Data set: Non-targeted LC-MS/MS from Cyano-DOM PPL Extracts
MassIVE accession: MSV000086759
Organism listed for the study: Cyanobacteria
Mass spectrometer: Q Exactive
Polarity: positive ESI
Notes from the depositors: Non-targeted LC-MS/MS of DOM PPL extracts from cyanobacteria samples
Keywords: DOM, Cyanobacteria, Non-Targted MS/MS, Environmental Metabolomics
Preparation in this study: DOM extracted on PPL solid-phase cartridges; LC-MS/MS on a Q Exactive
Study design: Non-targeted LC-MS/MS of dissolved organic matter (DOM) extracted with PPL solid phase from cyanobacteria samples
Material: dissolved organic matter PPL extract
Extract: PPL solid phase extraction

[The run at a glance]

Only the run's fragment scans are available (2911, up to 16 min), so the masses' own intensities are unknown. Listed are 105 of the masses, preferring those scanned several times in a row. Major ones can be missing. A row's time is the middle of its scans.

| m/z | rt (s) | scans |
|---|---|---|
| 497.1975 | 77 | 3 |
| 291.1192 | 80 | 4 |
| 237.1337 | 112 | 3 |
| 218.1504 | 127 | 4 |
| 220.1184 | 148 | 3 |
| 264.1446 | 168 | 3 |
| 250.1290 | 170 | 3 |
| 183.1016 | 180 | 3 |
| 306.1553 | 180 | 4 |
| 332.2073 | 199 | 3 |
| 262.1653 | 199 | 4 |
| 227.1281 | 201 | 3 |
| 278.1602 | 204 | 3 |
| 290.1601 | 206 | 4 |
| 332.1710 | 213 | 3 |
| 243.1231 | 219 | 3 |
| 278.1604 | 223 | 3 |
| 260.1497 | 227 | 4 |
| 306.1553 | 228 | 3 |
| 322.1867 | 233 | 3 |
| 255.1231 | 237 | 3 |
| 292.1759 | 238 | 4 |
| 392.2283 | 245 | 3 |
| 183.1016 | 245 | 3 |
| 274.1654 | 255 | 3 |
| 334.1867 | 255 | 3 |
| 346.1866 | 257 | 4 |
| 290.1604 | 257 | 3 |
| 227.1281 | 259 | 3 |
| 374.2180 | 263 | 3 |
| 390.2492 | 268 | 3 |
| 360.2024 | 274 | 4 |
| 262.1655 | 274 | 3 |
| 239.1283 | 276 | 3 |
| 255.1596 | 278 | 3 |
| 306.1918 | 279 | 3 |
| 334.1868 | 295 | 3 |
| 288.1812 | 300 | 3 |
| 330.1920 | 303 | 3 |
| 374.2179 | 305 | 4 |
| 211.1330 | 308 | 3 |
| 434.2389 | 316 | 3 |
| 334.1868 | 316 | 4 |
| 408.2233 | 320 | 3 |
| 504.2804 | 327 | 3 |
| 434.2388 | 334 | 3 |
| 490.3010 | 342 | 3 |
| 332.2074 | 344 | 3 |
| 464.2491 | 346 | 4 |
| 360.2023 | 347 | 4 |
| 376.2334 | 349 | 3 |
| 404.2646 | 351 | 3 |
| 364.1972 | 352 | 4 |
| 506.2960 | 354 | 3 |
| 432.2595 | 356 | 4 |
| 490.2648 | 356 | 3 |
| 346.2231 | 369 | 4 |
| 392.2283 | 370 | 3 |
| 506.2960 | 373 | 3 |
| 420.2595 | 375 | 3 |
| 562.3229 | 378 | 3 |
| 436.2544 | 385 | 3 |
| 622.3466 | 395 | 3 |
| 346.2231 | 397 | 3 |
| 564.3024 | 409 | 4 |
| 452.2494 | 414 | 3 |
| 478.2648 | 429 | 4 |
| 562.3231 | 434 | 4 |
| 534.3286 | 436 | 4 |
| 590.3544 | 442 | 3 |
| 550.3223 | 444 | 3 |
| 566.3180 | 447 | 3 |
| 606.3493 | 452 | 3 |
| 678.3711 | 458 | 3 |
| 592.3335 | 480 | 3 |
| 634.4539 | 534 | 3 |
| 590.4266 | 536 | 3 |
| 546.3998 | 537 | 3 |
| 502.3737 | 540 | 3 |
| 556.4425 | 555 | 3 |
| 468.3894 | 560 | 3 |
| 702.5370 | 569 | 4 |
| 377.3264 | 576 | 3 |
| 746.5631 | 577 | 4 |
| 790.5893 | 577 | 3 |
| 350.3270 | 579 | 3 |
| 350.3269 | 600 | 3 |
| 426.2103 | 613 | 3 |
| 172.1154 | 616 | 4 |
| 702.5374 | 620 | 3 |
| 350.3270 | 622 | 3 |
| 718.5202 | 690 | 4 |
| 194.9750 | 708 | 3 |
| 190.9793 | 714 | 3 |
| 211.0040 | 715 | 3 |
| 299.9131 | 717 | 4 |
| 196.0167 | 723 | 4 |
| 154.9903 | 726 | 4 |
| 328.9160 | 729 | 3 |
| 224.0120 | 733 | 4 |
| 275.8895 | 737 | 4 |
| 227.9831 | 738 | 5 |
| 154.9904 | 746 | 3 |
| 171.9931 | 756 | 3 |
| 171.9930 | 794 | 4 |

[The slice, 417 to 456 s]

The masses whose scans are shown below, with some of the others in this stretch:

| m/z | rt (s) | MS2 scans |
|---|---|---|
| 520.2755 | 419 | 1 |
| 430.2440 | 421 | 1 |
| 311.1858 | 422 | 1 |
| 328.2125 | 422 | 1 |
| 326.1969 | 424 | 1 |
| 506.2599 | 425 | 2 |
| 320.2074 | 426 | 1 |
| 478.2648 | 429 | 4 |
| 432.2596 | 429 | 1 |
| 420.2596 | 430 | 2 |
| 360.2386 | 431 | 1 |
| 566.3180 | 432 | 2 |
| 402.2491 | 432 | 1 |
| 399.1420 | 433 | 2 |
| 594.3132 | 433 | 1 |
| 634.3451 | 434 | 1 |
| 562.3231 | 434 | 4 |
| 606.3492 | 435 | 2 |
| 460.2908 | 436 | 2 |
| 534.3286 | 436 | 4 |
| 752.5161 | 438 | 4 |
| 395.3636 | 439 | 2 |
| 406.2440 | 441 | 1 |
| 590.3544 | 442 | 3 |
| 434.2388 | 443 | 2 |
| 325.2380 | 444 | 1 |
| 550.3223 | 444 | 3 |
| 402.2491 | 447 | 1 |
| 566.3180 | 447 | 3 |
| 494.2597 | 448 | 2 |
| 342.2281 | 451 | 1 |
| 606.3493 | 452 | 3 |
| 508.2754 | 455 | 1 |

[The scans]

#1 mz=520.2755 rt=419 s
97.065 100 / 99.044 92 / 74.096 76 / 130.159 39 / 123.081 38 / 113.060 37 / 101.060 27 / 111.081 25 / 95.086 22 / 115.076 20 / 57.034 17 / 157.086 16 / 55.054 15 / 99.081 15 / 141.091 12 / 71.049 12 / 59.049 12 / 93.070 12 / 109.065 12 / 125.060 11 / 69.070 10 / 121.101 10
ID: By mass alone: 130.159 C8H20N+, 121.101 C9H13+, 95.086 C7H11+, 93.070 C7H9+, 74.096 C4H12N+, 69.070 C5H9+, 59.049 C3H7O+, 57.034 C3H5O+, 55.054 C4H7+. Formula candidates: C24H42NO11+ 0.40.

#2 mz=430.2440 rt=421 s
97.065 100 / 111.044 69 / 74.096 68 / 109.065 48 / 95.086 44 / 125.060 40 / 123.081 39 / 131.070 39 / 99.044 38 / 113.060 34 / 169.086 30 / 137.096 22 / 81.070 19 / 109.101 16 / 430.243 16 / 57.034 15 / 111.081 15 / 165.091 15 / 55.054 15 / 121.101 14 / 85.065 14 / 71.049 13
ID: Tentative composition C21H36NO8+. Confidence 0.89.
Fragment ions: 430.243: precursor; 169.086: C9H13O3+; 165.091: C10H13O2+; 137.096: C9H13O+; 131.070: C6H11O3+; 125.060: C7H9O2+; 121.101: C9H13+; 113.060: C6H9O2+; 111.081: C7H11O+; 111.044: C6H7O2+; 109.101: C8H13+; 109.065: C7H9O+; 99.044: C5H7O2+; 97.065: C6H9O+; 95.086: C7H11+; 85.065: C5H9O+; 81.070: C6H9+; 71.049: C4H7O+; 57.034: C3H5O+; 55.054: C4H7+

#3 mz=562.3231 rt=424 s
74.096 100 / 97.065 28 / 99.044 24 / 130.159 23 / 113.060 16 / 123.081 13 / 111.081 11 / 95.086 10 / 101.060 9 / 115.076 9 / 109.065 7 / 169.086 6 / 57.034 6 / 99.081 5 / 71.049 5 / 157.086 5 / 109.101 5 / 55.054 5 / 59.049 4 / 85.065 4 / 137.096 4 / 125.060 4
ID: Tentative composition C27H48NO11+. Confidence 0.64.
Fragment ions: 169.086: C9H13O3+; 157.086: C8H13O3+; 137.096: C9H13O+; 115.076: C6H11O2+; 113.060: C6H9O2+; 111.081: C7H11O+; 109.101: C8H13+; 109.065: C7H9O+; 101.060: C5H9O2+; 99.081: C6H11O+; 99.044: C5H7O2+; 97.065: C6H9O+; 95.086: C7H11+; 85.065: C5H9O+; 71.049: C4H7O+; 59.049: C3H7O+; 57.034: C3H5O+; 55.054: C4H7+

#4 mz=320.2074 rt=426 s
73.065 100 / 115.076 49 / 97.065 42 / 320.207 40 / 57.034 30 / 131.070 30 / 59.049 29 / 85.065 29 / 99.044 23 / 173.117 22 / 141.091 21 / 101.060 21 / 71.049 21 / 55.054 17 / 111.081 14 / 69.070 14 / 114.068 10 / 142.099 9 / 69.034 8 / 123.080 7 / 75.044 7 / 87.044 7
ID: Ion C15H30NO6+, likely [M+NH4]+ of C15H26O6; structure open. Confidence 0.84.
Fragment ions: 320.207: precursor; 173.117: C9H17O3+ (loss of C6H13NO3); 141.091: C8H13O2+ (loss of C7H17NO4); 131.070: C6H11O3+ (loss of C9H19NO3); 115.076: C6H11O2+; 111.081: C7H11O+; 101.060: C5H9O2+; 99.044: C5H7O2+; 97.065: C6H9O+; 87.044: C4H7O2+; 85.065: C5H9O+; 75.044: C3H7O2+; 73.065: C4H9O+; 71.049: C4H7O+; 69.070: C5H9+; 69.034: C4H5O+; 59.049: C3H7O+; 57.034: C3H5O+; 55.054: C4H7+

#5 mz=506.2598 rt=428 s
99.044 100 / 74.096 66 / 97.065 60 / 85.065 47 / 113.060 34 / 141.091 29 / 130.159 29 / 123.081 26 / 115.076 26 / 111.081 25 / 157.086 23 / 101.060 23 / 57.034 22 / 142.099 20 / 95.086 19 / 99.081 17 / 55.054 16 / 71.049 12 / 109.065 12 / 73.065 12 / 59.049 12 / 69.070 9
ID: By mass alone: 130.159 C8H20N+, 95.086 C7H11+, 74.096 C4H12N+, 69.070 C5H9+, 59.049 C3H7O+, 57.034 C3H5O+, 55.054 C4H7+. Formula candidates: C23H40NO11+ 0.39.

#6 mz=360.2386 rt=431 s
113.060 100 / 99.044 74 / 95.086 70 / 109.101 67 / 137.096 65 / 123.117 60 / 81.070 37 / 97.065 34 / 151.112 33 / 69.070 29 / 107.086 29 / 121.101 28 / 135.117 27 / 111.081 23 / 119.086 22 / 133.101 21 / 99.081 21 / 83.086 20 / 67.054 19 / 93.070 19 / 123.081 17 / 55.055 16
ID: Ion C18H34NO6+, likely [M+NH4]+ of C18H30O6; structure open. Confidence 0.89.
Fragment ions: 151.112: C10H15O+; 137.096: C9H13O+; 135.117: C10H15+; 133.101: C10H13+; 123.117: C9H15+; 121.101: C9H13+; 119.086: C9H11+; 113.060: C6H9O2+; 111.081: C7H11O+; 109.101: C8H13+; 107.086: C8H11+; 99.081: C6H11O+; 99.044: C5H7O2+; 97.065: C6H9O+; 95.086: C7H11+; 93.070: C7H9+; 83.086: C6H11+; 81.070: C6H9+; 69.070: C5H9+; 67.054: C5H7+; 55.055: C4H7+

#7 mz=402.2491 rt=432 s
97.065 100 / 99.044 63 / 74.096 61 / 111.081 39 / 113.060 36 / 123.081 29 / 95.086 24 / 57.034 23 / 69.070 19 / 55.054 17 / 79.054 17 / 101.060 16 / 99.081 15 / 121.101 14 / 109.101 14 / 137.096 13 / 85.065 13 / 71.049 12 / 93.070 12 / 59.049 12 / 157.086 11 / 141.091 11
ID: Tentative composition C20H36NO7+. Confidence 0.76.
Fragment ions: 157.086: C8H13O3+; 141.091: C8H13O2+; 137.096: C9H13O+; 121.101: C9H13+; 113.060: C6H9O2+; 111.081: C7H11O+; 109.101: C8H13+; 101.060: C5H9O2+; 99.081: C6H11O+; 99.044: C5H7O2+; 97.065: C6H9O+; 95.086: C7H11+; 93.070: C7H9+; 85.065: C5H9O+; 79.054: C6H7+; 71.049: C4H7O+; 69.070: C5H9+; 59.049: C3H7O+; 57.034: C3H5O+; 55.054: C4H7+

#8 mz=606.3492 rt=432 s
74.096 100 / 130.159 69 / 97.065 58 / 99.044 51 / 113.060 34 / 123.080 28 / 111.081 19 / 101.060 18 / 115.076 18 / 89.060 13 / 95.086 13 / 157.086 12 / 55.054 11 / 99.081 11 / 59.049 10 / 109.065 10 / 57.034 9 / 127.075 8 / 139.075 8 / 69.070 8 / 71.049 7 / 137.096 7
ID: By mass alone: 130.159 C8H20N+, 95.086 C7H11+, 89.060 C4H9O2+, 74.096 C4H12N+, 69.070 C5H9+, 59.049 C3H7O+, 57.034 C3H5O+, 55.054 C4H7+. Formula candidates: C29H52NO12+ 0.19.

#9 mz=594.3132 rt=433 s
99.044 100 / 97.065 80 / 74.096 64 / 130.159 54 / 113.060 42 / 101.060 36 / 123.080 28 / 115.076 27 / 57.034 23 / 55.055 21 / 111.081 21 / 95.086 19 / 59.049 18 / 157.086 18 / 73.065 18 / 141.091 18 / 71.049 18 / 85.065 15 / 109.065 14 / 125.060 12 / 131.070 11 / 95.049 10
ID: Tentative composition C27H48NO13+. Confidence 0.55.
Fragment ions: 157.086: C8H13O3+; 141.091: C8H13O2+; 131.070: C6H11O3+; 125.060: C7H9O2+; 115.076: C6H11O2+; 113.060: C6H9O2+; 111.081: C7H11O+; 109.065: C7H9O+; 101.060: C5H9O2+; 99.044: C5H7O2+; 97.065: C6H9O+; 95.086: C7H11+; 95.049: C6H7O+; 85.065: C5H9O+; 73.065: C4H9O+; 71.049: C4H7O+; 59.049: C3H7O+; 57.034: C3H5O+; 55.055: C4H7+

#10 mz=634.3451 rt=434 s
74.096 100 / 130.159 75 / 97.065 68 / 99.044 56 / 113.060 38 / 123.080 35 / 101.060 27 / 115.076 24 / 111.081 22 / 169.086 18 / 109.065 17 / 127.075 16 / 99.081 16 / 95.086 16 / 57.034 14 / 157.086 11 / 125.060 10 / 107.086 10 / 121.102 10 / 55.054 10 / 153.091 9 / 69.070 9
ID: By mass alone: 130.159 C8H20N+, 121.102 C9H13+, 107.086 C8H11+, 95.086 C7H11+, 74.096 C4H12N+, 69.070 C5H9+, 57.034 C3H5O+, 55.054 C4H7+. Formula candidates: C30H52NO13+ 0.14.

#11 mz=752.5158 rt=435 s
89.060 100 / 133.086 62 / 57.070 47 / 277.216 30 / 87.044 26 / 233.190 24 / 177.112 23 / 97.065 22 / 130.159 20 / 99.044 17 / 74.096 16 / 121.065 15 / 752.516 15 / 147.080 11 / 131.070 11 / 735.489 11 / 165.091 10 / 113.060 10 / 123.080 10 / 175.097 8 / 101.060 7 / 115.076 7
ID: Composition C38H74NO13+; not identified further. Confidence 0.99. Class: Benzene and substituted derivatives.
Fragment ions: 752.516: precursor; 735.489: C38H71O13+ (loss of NH3); 277.216: C18H29O2+; 233.190: C16H25O+; 177.112: C8H17O4+; 175.097: C8H15O4+; 165.091: C10H13O2+; 147.080: C10H11O+; 133.086: C6H13O3+; 131.070: C6H11O3+; 121.065: C8H9O+; 115.076: C6H11O2+; 113.060: C6H9O2+; 101.060: C5H9O2+; 99.044: C5H7O2+; 97.065: C6H9O+; 89.060: C4H9O2+; 87.044: C4H7O2+; 57.070: C4H9+

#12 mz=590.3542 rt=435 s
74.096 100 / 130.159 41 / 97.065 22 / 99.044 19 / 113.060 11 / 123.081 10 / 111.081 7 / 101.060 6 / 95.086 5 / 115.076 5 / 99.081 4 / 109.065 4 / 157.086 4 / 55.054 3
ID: By mass alone: 130.159 C8H20N+, 74.096 C4H12N+. Formula candidates: C29H52NO11+ 0.24.

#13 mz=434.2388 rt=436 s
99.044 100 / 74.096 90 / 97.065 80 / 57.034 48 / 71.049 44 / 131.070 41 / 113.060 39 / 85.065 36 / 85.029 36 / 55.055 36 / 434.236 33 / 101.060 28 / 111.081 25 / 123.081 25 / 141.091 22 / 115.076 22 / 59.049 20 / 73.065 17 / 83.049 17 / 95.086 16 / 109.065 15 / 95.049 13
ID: Composition C20H36NO9+; not identified further. Confidence 0.92.
Fragment ions: 434.236: precursor; 141.091: C8H13O2+; 131.070: C6H11O3+; 115.076: C6H11O2+; 113.060: C6H9O2+; 111.081: C7H11O+; 109.065: C7H9O+; 101.060: C5H9O2+; 99.044: C5H7O2+; 97.065: C6H9O+; 95.086: C7H11+; 95.049: C6H7O+; 85.065: C5H9O+; 85.029: C4H5O2+; 83.049: C5H7O+; 74.096: C4H12N+; 73.065: C4H9O+; 71.049: C4H7O+; 59.049: C3H7O+; 57.034: C3H5O+; 55.055: C4H7+

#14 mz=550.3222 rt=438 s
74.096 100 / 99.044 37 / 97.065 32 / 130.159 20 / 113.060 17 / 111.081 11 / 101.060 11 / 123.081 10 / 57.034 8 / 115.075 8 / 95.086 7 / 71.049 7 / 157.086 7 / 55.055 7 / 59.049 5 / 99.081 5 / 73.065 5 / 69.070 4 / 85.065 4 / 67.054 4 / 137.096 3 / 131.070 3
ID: By mass alone: 130.159 C8H20N+, 95.086 C7H11+, 74.096 C4H12N+, 59.049 C3H7O+, 57.034 C3H5O+, 55.055 C4H7+. Formula candidates: C26H48NO11+ 0.32.

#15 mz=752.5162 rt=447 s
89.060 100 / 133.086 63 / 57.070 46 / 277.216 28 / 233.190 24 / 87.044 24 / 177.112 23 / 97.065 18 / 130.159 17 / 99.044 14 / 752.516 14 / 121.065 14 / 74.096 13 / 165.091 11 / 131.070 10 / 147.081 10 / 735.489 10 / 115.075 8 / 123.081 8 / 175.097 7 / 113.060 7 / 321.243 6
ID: [M+NH4]+ of C38H70O13, probably CC(C)(C)CC(C)(C)c1ccc(OCCOCCOCCOCCOCCOCCOCCOCCOCCOCCOCCOCCO)cc1. Confidence 0.72. Class: Benzene and substituted derivatives.
Fragment ions: 752.516: precursor; 735.489: C38H71O13+ (loss of NH3); 321.243: C20H33O3+ (*CCOCCOCCOc1ccc(C(C)(C)CC(C)(C)C)cc1); 277.216: C18H29O2+ (*CCOCCOc1ccc(C(C)(C)CC(C)(C)C)cc1); 233.190: C16H25O+ (*CCOc1ccc(C(C)(C)CC(C)(C)C)cc1); 177.112: C8H17O4+ (*CCOCCOCCOCCO); 175.097: C8H15O4+; 165.091: C10H13O2+; 147.081: C10H11O+; 133.086: C6H13O3+ (*CCOCCOCCO); 131.070: C6H11O3+; 121.065: C8H9O+; 115.075: C6H11O2+; 113.060: C6H9O2+; 99.044: C5H7O2+; 97.065: C6H9O+; 89.060: C4H9O2+ (*CCOCCO); 87.044: C4H7O2+; 57.070: C4H9+ (*C(C)(C)C)
Chance of each structure for C38H70O13 [M+NH4]+: CC(C)(C)CC(C)(C)c1ccc(OCCOCCOCCOCCOCCOCCOCCOCCOCCOCCOCCOCCO)cc1 (0.72); CCCCCCCCc1ccc(OCCOCCOCCOCCOCCOCCOCCOCCOCCOCCOCCOCCO)cc1 (0.04); not listed (0.24)

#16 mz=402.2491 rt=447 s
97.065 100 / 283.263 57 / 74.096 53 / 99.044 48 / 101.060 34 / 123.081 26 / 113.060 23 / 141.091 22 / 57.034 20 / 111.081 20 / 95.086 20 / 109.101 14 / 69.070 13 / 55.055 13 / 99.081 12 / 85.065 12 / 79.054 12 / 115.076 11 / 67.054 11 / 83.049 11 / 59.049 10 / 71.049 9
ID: Tentative composition C20H36NO7+. Confidence 0.76.
Fragment ions: 283.263: C18H35O2+ (loss of C2HNO5); 141.091: C8H13O2+; 115.076: C6H11O2+; 113.060: C6H9O2+; 111.081: C7H11O+; 109.101: C8H13+; 101.060: C5H9O2+; 99.081: C6H11O+; 99.044: C5H7O2+; 97.065: C6H9O+; 95.086: C7H11+; 85.065: C5H9O+; 83.049: C5H7O+; 79.054: C6H7+; 71.049: C4H7O+; 69.070: C5H9+; 67.054: C5H7+; 59.049: C3H7O+; 57.034: C3H5O+; 55.055: C4H7+

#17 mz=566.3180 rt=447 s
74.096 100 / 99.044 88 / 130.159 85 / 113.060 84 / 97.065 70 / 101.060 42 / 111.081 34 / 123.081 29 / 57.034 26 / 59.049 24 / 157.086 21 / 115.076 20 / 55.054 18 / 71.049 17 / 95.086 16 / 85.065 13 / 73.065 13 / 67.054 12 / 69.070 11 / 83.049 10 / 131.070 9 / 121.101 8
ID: By mass alone: 130.159 C8H20N+, 121.101 C9H13+, 95.086 C7H11+, 74.096 C4H12N+, 69.070 C5H9+, 67.054 C5H7+, 59.049 C3H7O+, 57.034 C3H5O+, 55.054 C4H7+. Formula candidates: C26H48NO12+ 0.36.

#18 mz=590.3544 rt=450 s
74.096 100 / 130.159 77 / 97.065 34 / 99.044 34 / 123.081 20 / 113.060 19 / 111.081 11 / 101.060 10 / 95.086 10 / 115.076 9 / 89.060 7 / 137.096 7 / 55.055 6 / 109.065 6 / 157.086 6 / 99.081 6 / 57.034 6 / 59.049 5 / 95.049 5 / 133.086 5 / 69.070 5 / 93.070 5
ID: Tentative composition C29H52NO11+. The call may need more than this one scan. Confidence 0.57.
Fragment ions: 157.086: C8H13O3+; 137.096: C9H13O+; 133.086: C6H13O3+; 115.076: C6H11O2+; 113.060: C6H9O2+; 111.081: C7H11O+; 109.065: C7H9O+; 101.060: C5H9O2+; 99.081: C6H11O+; 99.044: C5H7O2+; 97.065: C6H9O+; 95.086: C7H11+; 95.049: C6H7O+; 93.070: C7H9+; 89.060: C4H9O2+; 69.070: C5H9+; 59.049: C3H7O+; 57.034: C3H5O+; 55.055: C4H7+

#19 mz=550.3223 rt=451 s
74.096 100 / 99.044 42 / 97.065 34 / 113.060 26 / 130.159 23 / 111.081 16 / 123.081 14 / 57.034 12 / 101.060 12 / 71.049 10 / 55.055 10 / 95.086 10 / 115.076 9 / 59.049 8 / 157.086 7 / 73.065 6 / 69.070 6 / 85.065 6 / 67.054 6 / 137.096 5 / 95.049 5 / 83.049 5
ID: By mass alone: 130.159 C8H20N+, 95.086 C7H11+, 74.096 C4H12N+, 69.070 C5H9+, 67.054 C5H7+, 59.049 C3H7O+, 57.034 C3H5O+, 55.055 C4H7+. Formula candidates: C26H48NO11+ 0.32.

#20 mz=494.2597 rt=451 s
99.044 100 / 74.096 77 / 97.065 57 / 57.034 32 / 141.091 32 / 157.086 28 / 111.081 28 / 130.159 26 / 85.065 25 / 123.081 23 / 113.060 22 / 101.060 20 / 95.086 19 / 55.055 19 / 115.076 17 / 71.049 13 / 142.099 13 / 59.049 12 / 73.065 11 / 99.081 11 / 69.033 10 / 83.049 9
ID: By mass alone: 130.159 C8H20N+, 95.086 C7H11+, 74.096 C4H12N+, 59.049 C3H7O+, 57.034 C3H5O+, 55.055 C4H7+. Formula candidates: C22H40NO11+ 0.44.

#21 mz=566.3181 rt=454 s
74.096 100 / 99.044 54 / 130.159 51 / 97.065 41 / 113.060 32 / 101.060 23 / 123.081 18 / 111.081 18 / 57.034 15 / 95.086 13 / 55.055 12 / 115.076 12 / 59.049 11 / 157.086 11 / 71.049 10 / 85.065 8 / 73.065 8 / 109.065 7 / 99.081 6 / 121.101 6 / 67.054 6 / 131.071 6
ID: By mass alone: 130.159 C8H20N+, 121.101 C9H13+, 95.086 C7H11+, 74.096 C4H12N+, 67.054 C5H7+, 59.049 C3H7O+, 57.034 C3H5O+, 55.055 C4H7+. Formula candidates: C26H48NO12+ 0.36.

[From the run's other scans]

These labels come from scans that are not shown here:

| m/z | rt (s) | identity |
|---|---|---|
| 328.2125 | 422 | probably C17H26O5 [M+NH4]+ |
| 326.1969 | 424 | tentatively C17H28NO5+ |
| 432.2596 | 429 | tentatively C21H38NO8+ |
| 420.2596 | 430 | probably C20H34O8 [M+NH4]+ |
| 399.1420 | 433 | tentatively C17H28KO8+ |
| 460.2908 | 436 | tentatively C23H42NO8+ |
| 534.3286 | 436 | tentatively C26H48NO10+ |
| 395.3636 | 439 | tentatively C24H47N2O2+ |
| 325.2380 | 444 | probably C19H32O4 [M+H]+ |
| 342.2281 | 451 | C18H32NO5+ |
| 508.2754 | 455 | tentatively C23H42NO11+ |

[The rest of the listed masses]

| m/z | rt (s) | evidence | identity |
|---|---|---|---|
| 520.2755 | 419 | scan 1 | no label |
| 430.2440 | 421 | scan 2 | tentatively C21H36NO8+, in a PEG-type series, so probably a contaminant |
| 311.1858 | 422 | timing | probably [M+H]+ of the molecule that gives 328.2125 (C17H26O5) |
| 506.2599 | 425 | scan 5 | no label |
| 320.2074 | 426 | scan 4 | probably C15H26O6 [M+NH4]+ |
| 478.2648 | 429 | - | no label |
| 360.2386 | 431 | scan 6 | probably C18H30O6 [M+NH4]+ |
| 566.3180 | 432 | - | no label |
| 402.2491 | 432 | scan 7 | tentatively C20H36NO7+ |
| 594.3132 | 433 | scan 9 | tentatively C27H48NO13+ |
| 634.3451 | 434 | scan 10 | no label |
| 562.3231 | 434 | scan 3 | tentatively C27H48NO11+ |
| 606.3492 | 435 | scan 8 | no label |
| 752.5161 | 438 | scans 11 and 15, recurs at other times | likely CC(C)(C)CC(C)(C)c1ccc(OCCOCCOCCOCCOCCOCCOCCOCCOCCOCCOCCOCCO)cc1, C38H70O13 [M+NH4]+, usually a lab contaminant (perhaps background, or a peak's tail) |
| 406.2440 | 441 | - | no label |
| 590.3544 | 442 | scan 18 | tentatively C29H52NO11+ |
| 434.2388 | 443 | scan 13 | C20H36NO9+ |
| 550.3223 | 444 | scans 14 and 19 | no label |
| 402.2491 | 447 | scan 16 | tentatively C20H36NO7+ |
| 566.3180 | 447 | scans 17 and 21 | no label |
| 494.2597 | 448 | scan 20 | no label |
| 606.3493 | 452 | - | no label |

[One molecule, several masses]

- At 422 s, 2 masses probably come from one molecule, C17H26O5: 328.2125 [M+NH4]+ and 311.1858 [M+H]+.